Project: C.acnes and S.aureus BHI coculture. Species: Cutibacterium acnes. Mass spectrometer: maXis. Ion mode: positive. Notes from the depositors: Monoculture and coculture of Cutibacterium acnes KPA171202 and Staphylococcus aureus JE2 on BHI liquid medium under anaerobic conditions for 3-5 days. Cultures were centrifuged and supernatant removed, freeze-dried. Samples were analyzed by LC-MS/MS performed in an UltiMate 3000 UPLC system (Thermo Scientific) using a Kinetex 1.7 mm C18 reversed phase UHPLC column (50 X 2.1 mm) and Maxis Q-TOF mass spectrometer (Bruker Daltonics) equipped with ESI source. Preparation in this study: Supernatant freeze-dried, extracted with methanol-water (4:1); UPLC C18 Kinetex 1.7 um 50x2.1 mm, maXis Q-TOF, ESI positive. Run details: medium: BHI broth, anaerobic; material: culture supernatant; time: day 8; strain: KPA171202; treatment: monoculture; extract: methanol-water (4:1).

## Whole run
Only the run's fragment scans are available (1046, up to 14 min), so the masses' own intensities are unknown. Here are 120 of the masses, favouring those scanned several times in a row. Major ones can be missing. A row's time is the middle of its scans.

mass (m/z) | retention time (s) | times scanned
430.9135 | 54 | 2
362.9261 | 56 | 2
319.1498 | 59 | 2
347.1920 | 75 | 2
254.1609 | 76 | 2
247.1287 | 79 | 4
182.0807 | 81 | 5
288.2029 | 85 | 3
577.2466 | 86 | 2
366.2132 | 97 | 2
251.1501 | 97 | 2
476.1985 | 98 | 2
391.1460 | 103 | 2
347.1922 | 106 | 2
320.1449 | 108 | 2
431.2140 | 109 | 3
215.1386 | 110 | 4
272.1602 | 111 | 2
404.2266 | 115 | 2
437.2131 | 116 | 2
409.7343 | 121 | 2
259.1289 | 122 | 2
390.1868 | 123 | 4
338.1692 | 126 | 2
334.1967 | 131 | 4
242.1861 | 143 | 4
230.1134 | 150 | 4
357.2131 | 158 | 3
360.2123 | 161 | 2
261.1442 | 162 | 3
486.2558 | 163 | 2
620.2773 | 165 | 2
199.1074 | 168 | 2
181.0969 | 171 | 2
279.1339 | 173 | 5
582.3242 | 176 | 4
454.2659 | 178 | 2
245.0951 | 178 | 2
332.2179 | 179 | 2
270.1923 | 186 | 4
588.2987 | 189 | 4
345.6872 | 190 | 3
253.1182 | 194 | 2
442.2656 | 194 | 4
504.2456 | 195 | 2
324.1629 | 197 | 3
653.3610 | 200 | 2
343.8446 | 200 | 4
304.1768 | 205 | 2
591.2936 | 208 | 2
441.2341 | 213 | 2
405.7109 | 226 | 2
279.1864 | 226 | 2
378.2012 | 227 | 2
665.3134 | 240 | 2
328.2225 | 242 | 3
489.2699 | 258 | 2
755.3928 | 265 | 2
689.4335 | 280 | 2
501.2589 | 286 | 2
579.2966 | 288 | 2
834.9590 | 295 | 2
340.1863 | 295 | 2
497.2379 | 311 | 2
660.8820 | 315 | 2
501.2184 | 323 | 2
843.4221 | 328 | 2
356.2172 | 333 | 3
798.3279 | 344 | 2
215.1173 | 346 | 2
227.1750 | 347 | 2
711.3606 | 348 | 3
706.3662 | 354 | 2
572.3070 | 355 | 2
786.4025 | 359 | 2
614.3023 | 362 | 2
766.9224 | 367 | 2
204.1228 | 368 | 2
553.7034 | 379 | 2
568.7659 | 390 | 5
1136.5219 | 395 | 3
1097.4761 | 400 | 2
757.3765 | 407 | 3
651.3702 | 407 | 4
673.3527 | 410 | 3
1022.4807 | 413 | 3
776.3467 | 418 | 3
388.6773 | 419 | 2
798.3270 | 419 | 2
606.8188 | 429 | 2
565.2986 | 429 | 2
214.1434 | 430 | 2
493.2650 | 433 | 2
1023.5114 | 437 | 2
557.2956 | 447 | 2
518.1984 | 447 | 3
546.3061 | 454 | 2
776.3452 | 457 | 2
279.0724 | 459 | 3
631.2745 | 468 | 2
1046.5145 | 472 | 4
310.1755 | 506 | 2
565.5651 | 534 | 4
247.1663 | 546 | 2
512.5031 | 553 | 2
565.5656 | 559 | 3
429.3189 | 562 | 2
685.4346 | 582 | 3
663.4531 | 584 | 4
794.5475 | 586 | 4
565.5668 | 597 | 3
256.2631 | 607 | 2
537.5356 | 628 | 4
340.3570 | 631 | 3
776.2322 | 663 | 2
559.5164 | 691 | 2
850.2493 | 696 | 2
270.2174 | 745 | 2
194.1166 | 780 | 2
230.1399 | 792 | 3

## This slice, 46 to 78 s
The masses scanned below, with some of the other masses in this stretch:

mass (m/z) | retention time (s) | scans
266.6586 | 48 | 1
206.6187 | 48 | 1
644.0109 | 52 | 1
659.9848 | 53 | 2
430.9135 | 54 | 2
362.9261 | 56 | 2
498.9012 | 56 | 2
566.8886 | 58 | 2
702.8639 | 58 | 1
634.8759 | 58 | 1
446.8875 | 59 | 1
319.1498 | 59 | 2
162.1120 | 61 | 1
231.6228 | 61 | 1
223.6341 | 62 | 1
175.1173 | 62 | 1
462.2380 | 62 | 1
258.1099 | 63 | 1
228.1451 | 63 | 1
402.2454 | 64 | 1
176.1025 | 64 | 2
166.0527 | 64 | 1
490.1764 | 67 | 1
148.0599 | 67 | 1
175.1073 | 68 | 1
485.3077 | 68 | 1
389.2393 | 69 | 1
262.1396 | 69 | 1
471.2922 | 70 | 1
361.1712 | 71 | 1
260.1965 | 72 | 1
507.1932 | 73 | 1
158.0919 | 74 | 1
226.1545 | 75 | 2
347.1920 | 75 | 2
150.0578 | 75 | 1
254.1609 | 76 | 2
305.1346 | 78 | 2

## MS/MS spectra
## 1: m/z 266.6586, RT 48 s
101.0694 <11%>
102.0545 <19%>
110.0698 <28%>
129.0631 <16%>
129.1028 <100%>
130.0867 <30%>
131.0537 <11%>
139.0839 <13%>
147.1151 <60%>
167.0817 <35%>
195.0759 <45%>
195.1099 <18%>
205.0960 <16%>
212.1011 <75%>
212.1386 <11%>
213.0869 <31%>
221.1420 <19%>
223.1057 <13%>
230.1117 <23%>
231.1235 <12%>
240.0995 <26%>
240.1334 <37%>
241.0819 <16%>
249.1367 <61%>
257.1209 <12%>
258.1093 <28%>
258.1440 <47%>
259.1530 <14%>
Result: No annotation.

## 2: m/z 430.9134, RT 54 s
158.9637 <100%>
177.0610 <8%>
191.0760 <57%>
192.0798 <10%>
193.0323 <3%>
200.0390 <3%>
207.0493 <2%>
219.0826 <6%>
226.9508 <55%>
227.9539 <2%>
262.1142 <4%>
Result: Reads as salt cluster ion. Confidence 0.95.

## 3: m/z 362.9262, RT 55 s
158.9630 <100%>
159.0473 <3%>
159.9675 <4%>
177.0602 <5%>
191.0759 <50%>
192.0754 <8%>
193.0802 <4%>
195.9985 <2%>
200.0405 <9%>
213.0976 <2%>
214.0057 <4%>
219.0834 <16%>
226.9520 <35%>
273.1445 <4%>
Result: Reads as salt cluster ion. Confidence 0.96.

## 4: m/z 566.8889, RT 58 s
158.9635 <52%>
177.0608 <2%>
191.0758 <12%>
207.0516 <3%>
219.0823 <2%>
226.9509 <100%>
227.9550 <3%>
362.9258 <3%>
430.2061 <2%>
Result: Reads as salt cluster ion. Confidence 0.80.

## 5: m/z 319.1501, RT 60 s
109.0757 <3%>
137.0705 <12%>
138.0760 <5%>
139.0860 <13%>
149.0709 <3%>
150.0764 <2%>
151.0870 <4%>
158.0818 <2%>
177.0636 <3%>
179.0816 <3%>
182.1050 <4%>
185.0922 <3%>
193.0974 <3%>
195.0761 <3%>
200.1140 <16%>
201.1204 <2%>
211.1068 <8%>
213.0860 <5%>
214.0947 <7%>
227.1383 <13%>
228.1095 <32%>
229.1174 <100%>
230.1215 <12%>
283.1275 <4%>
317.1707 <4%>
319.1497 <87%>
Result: Mass differences fit C6H12O6 to 139.0860. Small ions: 139.0860 C7H11N2O+, 137.0705 C7H9N2O+. Tentative formulas, best first: C13H23N2O7+, score 0.37.

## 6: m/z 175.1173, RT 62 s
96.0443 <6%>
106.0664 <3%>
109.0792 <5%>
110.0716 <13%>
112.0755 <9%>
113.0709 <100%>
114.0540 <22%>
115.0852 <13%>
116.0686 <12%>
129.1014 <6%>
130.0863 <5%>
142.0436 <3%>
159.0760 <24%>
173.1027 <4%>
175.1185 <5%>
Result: Small ions: 130.0863 C6H12NO2+, 129.1014 C6H13N2O+, 114.0540 C5H8NO2+, 113.0709 C5H9N2O+.

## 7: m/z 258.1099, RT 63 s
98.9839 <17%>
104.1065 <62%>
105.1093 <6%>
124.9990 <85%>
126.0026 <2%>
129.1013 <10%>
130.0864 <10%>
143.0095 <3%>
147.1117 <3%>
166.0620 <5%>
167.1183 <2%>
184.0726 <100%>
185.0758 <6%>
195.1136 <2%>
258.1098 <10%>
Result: Formula C8H20NO6P, ion [M+H]+. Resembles Glycero-3-phosphocholine (OC(CO)COP(=O)([O-])OCC[N+](C)(C)C) but not peak for peak; possibly an isomer.
Peak formulas, by exact mass:
- 258.1098 = precursor
- 184.0726 = C5H15NO4P+ (C3H6O2 lost)
- 166.0620 = C5H13NO3P+ (C3H8O3 lost)
- 124.9990 = C2H6O4P+
- 104.1065 = C5H14NO+
- 98.9839 = H4O4P+

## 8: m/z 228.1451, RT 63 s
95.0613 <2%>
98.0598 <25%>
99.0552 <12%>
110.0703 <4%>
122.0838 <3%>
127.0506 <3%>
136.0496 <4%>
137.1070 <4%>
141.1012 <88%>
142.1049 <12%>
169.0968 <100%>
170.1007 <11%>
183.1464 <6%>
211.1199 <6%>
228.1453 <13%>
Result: C9H18N5O2+; most likely C9H17N5O2 as [M+H]+. No structure assigned. Confidence 0.99.
Peak formulas, by exact mass:
- 228.1453 = precursor
- 169.0968 = C8H13N2O2+ (CH5N3 lost)
- 141.1012 = C7H13N2O+ (C2H5N3O lost)
- 99.0552 = C4H7N2O+
- 98.0598 = C5H8NO+
Ranked candidates for C9H17N5O2 [M+H]+:
- CC1NC(=O)C(CCCNC(=N)N)NC1=O (in silico), p=15%
- other, p=85%

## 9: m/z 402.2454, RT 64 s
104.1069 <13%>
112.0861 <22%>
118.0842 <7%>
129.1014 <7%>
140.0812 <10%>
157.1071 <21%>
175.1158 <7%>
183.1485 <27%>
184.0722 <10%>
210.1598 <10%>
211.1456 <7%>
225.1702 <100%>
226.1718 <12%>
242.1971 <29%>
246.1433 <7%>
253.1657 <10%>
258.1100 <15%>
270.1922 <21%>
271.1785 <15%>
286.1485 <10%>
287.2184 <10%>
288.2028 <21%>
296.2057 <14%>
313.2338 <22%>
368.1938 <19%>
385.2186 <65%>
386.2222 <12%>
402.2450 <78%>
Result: C16H32N7O5+; most likely C16H31N7O5 as [M+H]+. No structure assigned. Confidence 0.94. Likely class: Polypeptides.
Peak formulas, by exact mass:
- 402.2450 = precursor
- 385.2186 = C16H29N6O5+ (NH3 lost)
- 313.2338 = C14H29N6O2+ (C2H3NO3 lost)
- 296.2057 = C14H26N5O2+
- 287.2184 = C12H27N6O2+
- 286.1485 = C11H20N5O4+
- 271.1785 = C15H21N5+•
- 270.1922 = C12H24N5O2+
- 258.1100 = C13H14N4O2+•
- 253.1657 = C12H21N4O2+
- 246.1433 = C10H20N3O4+
- 242.1971 = C11H24N5O+
- 225.1702 = C11H21N4O+
- 210.1598 = C11H20N3O+
- 183.1485 = C10H19N2O+
- 157.1071 = C6H13N4O+
- 140.0812 = C6H10N3O+
- 129.1014 = C6H13N2O+
- 112.0861 = C5H10N3+
- 104.1069 = C5H14NO+

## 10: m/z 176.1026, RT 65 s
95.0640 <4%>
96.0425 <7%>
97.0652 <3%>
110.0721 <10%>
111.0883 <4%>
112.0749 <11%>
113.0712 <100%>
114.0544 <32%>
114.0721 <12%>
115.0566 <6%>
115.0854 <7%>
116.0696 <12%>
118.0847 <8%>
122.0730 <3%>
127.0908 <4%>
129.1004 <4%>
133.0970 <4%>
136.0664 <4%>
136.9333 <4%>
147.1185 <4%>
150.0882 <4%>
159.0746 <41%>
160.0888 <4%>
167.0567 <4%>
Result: [M+H]+ of C6H13N3O3; best candidate, uncertain: Citrulline, NC(=O)NCCCC(N)C(=O)O. The call may need more than this one scan. Confidence 0.51.
Peak formulas, by exact mass:
- 118.0847 = C5H12NO2+ (CH2N2O lost)
- 116.0696 = C5H10NO2+ (CH4N2O lost)
- 115.0854 = C5H11N2O+ (CH3NO2 lost)
- 114.0544 = C5H8NO2+ (CH6N2O lost)
- 113.0712 = C5H9N2O+ (CH5NO2 lost)
Ranked candidates for C6H13N3O3 [M+H]+:
- Citrulline, NC(=O)NCCCC(N)C(=O)O, p=51%
- other, p=49%

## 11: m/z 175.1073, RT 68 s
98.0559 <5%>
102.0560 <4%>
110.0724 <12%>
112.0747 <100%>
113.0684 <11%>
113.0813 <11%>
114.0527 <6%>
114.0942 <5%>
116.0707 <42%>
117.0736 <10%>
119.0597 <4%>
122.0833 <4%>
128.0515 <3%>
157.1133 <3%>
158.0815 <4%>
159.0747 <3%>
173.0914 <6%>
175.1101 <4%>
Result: C7H15N2O3+; most likely C7H14N2O3 as [M+H]+. No structure assigned. Confidence 0.94.
Peak formulas, by exact mass:
- 116.0707 = C5H10NO2+ (C2H5NO lost)
- 112.0747 = C6H10NO+ (CH5NO2 lost)
Ranked candidates for C7H14N2O3 [M+H]+:
- N-Alpha-Acetyl-Ornithine, CC(=O)NC(CCCN)C(=O)O, p=22%
- other, p=78%

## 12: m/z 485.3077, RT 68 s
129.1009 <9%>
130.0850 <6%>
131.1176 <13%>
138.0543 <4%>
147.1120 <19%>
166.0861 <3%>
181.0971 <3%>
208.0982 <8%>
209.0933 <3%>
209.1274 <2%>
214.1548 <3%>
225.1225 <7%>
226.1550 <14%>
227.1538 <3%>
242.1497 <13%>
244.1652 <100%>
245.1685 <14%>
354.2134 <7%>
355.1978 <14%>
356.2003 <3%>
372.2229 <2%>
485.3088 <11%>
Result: C22H41N6O6+; most likely C22H40N6O6 as [M+H]+. No structure assigned. Confidence 0.75.
Peak formulas, by exact mass:
- 485.3088 = precursor
- 244.1652 = C11H22N3O3+
- 242.1497 = C11H20N3O3+
- 225.1225 = C11H17N2O3+
- 147.1120 = C6H15N2O2+
- 138.0543 = C7H8NO2+
- 131.1176 = C6H15N2O+
- 130.0850 = C6H12NO2+
- 129.1009 = C6H13N2O+

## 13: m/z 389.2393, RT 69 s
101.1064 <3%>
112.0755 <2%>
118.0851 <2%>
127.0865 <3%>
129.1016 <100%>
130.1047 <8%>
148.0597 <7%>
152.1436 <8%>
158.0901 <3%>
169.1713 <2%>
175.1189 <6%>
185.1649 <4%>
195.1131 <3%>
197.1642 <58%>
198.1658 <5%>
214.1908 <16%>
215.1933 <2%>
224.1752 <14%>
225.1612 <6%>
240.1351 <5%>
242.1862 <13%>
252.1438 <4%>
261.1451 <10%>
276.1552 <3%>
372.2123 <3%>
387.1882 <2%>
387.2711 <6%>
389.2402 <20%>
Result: C17H33N4O6+; most likely C17H32N4O6 as [M+H]+. No structure assigned. Confidence 0.99.
Peak formulas, by exact mass:
- 389.2402 = precursor
- 261.1451 = C14H19N3O2+•
- 224.1752 = C12H22N3O+
- 214.1908 = C11H24N3O+
- 197.1642 = C11H21N2O+
- 185.1649 = C10H21N2O+
- 175.1189 = C6H15N4O2+
- 152.1436 = C10H18N+
- 148.0597 = C5H10NO4+
- 129.1016 = C6H13N2O+
Ranked candidates for C17H32N4O6 [M+H]+:
- Lys-Leu-Glu, CC(C)CC(NC(=O)C(N)CCCCN)C(=O)NC(CCC(=O)O)C(=O)O, p=8%
- Lys-Ile-Glu, CCC(C)C(NC(=O)C(N)CCCCN)C(=O)NC(CCC(=O)O)C(=O)O, p=6%
- other, p=86%

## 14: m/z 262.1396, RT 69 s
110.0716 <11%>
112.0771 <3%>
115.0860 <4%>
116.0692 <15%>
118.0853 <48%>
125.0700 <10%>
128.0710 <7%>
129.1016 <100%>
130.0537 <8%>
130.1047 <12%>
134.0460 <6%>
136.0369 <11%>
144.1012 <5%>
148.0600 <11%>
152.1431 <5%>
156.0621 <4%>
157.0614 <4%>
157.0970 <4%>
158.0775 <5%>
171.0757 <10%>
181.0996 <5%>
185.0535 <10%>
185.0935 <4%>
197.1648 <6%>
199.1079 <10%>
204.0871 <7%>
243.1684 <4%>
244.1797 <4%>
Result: Tentative composition C10H20N3O5+. This ion alone may not settle the call. Confidence 0.87.
Peak formulas, by exact mass:
- 171.0757 = C7H11N2O3+ (C3H9NO2 lost)
- 148.0600 = C5H10NO4+
- 144.1012 = C7H14NO2+
- 129.1016 = C6H13N2O+
- 128.0710 = C6H10NO2+
- 125.0700 = C6H9N2O+
- 118.0853 = C5H12NO2+
- 116.0692 = C5H10NO2+
- 110.0716 = C5H8N3+

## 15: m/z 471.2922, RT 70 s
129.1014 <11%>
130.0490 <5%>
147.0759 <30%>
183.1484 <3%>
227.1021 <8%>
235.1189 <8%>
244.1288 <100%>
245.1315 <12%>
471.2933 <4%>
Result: Composition C21H39N6O6+; not identified further. Confidence 0.98.
Peak formulas, by exact mass:
- 471.2933 = precursor
- 244.1288 = C10H18N3O4+
- 147.0759 = C5H11N2O3+
- 130.0490 = C5H8NO3+
- 129.1014 = C6H13N2O+

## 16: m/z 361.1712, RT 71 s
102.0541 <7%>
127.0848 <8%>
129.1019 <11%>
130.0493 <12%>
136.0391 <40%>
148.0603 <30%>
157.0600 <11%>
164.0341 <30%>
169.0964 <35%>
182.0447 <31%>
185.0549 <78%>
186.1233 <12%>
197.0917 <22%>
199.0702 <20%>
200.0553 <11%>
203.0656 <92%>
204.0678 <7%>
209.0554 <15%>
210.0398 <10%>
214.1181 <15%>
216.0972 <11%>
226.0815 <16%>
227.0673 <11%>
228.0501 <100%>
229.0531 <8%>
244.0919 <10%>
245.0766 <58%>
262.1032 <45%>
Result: C14H25N4O7+; most likely C14H24N4O7 as [M+H]+. No structure assigned. Confidence 0.99.
Peak formulas, by exact mass:
- 245.0766 = C9H13N2O6+
- 244.0919 = C9H14N3O5+
- 228.0501 = C9H10NO6+
- 227.0673 = C12H9N3O2+•
- 226.0815 = C9H12N3O4+
- 216.0972 = C8H14N3O4+
- 214.1181 = C9H16N3O3+
- 203.0656 = C7H11N2O5+
- 200.0553 = C8H10NO5+
- 199.0702 = C8H11N2O4+
- 197.0917 = C9H13N2O3+
- 186.1233 = C8H16N3O2+
- 185.0549 = C7H9N2O4+
- 182.0447 = C8H8NO4+
- 169.0964 = C8H13N2O2+
- 164.0341 = C8H6NO3+
- 157.0600 = C6H9N2O3+
- 148.0603 = C5H10NO4+
- 136.0391 = C7H6NO2+
- 130.0493 = C5H8NO3+
- 129.1019 = C6H13N2O+
- 102.0541 = C4H8NO2+
Ranked candidates for C14H24N4O7 [M+H]+:
- Val-Asn-Glu, CC(C)C(N)C(=O)NC(CC(N)=O)C(=O)NC(CCC(=O)O)C(=O)O, p=47%
- other, p=53%

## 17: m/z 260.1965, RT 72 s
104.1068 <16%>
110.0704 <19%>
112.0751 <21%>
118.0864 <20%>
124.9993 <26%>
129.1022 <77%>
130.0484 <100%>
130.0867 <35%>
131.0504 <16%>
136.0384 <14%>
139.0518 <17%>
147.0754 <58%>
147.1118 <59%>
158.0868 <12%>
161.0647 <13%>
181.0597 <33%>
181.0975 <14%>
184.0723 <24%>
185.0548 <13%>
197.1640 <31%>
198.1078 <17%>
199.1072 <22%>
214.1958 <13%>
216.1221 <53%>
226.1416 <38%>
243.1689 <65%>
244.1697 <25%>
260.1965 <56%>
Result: C12H26N3O3+; most likely C12H25N3O3 as [M+H]+. No structure assigned. Confidence 0.74.
Peak formulas, by exact mass:
- 260.1965 = precursor
- 243.1689 = C12H23N2O3+ (NH3 lost)
- 197.1640 = C11H21N2O+ (CH5NO2 lost)
- 147.1118 = C6H15N2O2+
- 147.0754 = C5H11N2O3+
- 136.0384 = C7H6NO2+
- 130.0484 = C5H8NO3+
- 129.1022 = C6H13N2O+
- 118.0864 = C5H12NO2+
- 112.0751 = C6H10NO+
- 110.0704 = C5H8N3+
- 104.1068 = C5H14NO+

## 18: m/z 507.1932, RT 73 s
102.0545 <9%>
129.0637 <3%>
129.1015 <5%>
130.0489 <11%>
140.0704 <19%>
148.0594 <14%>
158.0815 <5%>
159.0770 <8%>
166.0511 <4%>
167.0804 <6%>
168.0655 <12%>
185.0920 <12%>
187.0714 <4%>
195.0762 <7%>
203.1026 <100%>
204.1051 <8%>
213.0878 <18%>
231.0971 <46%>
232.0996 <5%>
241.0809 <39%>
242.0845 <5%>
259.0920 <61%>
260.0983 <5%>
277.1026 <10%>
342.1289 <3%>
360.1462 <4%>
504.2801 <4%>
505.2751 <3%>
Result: C19H31N4O12+; most likely C19H30N4O12 as [M+H]+. No structure assigned. Confidence 0.90.
Peak formulas, by exact mass:
- 277.1026 = C10H17N2O7+
- 259.0920 = C10H15N2O6+
- 241.0809 = C10H13N2O5+
- 231.0971 = C9H15N2O5+
- 213.0878 = C12H11N3O+•
- 203.1026 = C8H15N2O4+
- 195.0762 = C9H11N2O3+
- 185.0920 = C8H13N2O3+
- 168.0655 = C8H10NO3+
- 167.0804 = C8H11N2O2+
- 148.0594 = C5H10NO4+
- 140.0704 = C7H10NO2+
- 130.0489 = C5H8NO3+
- 129.1015 = C6H13N2O+
- 102.0545 = C4H8NO2+
Ranked candidates for C19H30N4O12 [M+H]+:
- CC(O)C(N)C(=O)NC(CCC(=O)O)C(=O)NC(CCC(=O)O)C(=O)NC(CCC(=O)O)C(=O)O (in silico), p=13%
- other, p=87%

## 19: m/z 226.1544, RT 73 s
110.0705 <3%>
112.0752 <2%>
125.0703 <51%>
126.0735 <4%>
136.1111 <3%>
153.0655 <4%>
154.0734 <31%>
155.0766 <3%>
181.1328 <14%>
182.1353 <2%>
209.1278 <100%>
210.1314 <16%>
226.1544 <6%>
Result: C11H20N3O2+; most likely C11H19N3O2 as [M+H]+. No structure assigned. Confidence 0.90.
Peak formulas, by exact mass:
- 226.1544 = precursor
- 209.1278 = C11H17N2O2+ (NH3 lost)
- 181.1328 = C10H17N2O+ (CH3NO lost)
- 154.0734 = C7H10N2O2+•
- 153.0655 = C7H9N2O2+ (C4H11N lost)
- 125.0703 = C6H9N2O+
Ranked candidates for C11H19N3O2 [M+H]+:
- NCCCCC1NC(=O)C2CCCN2C1=O, p=39%
- other, p=61%

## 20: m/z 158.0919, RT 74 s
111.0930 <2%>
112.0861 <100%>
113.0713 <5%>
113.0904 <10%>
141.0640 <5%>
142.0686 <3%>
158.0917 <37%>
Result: Tentative composition C6H12N3O2+. This ion alone may not settle the call. Confidence 0.73.
Peak formulas, by exact mass:
- 158.0917 = precursor
- 113.0713 = C5H9N2O+ (CH3NO lost)
- 112.0861 = C5H10N3+ (CH2O2 lost)

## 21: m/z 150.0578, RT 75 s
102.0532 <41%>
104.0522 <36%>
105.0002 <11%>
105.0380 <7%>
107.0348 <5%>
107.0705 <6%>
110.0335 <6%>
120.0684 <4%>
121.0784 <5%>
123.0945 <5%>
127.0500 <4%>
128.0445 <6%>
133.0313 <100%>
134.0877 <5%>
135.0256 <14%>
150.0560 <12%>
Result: Likely Methionine, CSCCC(N)C(=O)O (C5H11NO2S, [M+H]+). Confidence 0.78.
Peak formulas, by exact mass:
- 150.0560 = precursor
- 133.0313 = C5H9O2S+ (NH3 lost)
- 105.0002 = C3H5O2S+ (C2H7N lost)
- 104.0522 = C4H10NS+ (CH2O2 lost)
Ranked candidates for C5H11NO2S [M+H]+:
- Methionine, CSCCC(N)C(=O)O, p=78%
- other, p=22%

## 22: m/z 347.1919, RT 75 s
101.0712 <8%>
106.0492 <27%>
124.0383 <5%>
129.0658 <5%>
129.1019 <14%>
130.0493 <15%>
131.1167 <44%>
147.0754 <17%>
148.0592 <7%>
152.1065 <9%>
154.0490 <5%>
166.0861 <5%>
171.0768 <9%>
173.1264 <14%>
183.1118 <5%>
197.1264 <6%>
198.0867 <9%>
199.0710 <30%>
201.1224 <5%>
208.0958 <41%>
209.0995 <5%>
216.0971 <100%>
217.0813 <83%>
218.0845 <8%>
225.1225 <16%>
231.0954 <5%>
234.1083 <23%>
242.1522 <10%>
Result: C14H27N4O6+; most likely C14H26N4O6 as [M+H]+. No structure assigned. Confidence 0.99.
Peak formulas, by exact mass:
- 234.1083 = C8H16N3O5+
- 225.1225 = C11H17N2O3+
- 217.0813 = C8H13N2O5+
- 216.0971 = C8H14N3O4+
- 208.0958 = C11H14NO3+
- 201.1224 = C9H17N2O3+
- 199.0710 = C8H11N2O4+
- 198.0867 = C8H12N3O3+
- 183.1118 = C9H15N2O2+
- 166.0861 = C9H12NO2+
- 154.0490 = C7H8NO3+
- 152.1065 = C9H14NO+
- 148.0592 = C5H10NO4+
- 147.0754 = C5H11N2O3+
- 131.1167 = C6H15N2O+
- 130.0493 = C5H8NO3+
- 129.1019 = C6H13N2O+
- 129.0658 = C5H9N2O2+
- 124.0383 = C6H6NO2+
- 106.0492 = C3H8NO3+
- 101.0712 = C4H9N2O+
Ranked candidates for C14H26N4O6 [M+H]+:
- Ile-Gln-Ser, CCC(C)C(N)C(=O)NC(CCC(N)=O)C(=O)NC(CO)C(=O)O, p=9%
- Leu-Gln-Ser, CC(C)CC(N)C(=O)NC(CCC(N)=O)C(=O)NC(CO)C(=O)O, p=6%
- other, p=85%

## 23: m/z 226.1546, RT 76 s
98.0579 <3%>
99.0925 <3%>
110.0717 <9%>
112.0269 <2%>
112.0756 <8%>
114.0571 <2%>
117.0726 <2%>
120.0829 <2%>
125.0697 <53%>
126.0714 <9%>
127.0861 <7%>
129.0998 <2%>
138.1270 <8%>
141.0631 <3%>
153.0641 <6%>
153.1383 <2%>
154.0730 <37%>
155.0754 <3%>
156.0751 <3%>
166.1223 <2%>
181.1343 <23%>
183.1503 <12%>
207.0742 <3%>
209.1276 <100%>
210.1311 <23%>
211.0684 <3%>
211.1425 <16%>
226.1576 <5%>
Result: C11H20N3O2+; most likely C11H19N3O2 as [M+H]+. No structure assigned. Confidence 0.87.
Peak formulas, by exact mass:
- 209.1276 = C11H17N2O2+ (NH3 lost)
- 154.0730 = C7H10N2O2+•
- 138.1270 = C9H16N+ (C2H4N2O2 lost)
- 127.0861 = C6H11N2O+ (C5H9NO lost)
- 125.0697 = C6H9N2O+
- 112.0756 = C6H10NO+
Ranked candidates for C11H19N3O2 [M+H]+:
- NCCCCC1NC(=O)C2CCCN2C1=O, p=39%
- other, p=61%

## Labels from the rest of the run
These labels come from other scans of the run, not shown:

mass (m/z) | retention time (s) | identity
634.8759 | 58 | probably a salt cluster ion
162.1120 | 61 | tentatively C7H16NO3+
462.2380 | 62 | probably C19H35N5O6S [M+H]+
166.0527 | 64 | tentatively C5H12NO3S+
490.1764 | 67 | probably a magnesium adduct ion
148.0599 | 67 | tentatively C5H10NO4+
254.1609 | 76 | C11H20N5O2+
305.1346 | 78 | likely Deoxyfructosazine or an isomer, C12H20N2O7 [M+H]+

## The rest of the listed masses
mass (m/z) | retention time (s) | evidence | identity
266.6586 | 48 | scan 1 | no label
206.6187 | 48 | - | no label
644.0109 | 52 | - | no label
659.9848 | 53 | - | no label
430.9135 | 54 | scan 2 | probably a salt cluster ion
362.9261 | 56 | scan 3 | probably a salt cluster ion
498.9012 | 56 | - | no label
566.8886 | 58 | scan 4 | probably a salt cluster ion
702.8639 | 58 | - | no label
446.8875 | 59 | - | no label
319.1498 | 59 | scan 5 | no label
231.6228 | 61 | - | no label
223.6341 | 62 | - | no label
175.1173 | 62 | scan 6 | no label
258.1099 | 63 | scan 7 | tentatively Glycero-3-phosphocholine or an isomer, C8H20NO6P [M+H]+
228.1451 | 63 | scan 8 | probably C9H17N5O2 [M+H]+
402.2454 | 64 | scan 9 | probably C16H31N7O5 [M+H]+
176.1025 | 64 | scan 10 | tentatively Citrulline, C6H13N3O3 [M+H]+
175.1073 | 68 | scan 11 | probably C7H14N2O3 [M+H]+
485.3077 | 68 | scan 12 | probably C22H40N6O6 [M+H]+
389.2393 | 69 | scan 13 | probably C17H32N4O6 [M+H]+
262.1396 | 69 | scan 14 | tentatively C10H20N3O5+
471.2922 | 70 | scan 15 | C21H39N6O6+
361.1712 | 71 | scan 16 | probably C14H24N4O7 [M+H]+
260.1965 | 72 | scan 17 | probably C12H25N3O3 [M+H]+
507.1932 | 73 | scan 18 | probably C19H30N4O12 [M+H]+
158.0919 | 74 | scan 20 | tentatively C6H12N3O2+
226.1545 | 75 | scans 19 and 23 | probably C11H19N3O2 [M+H]+
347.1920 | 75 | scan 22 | probably C14H26N4O6 [M+H]+
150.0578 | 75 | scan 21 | likely Methionine, C5H11NO2S [M+H]+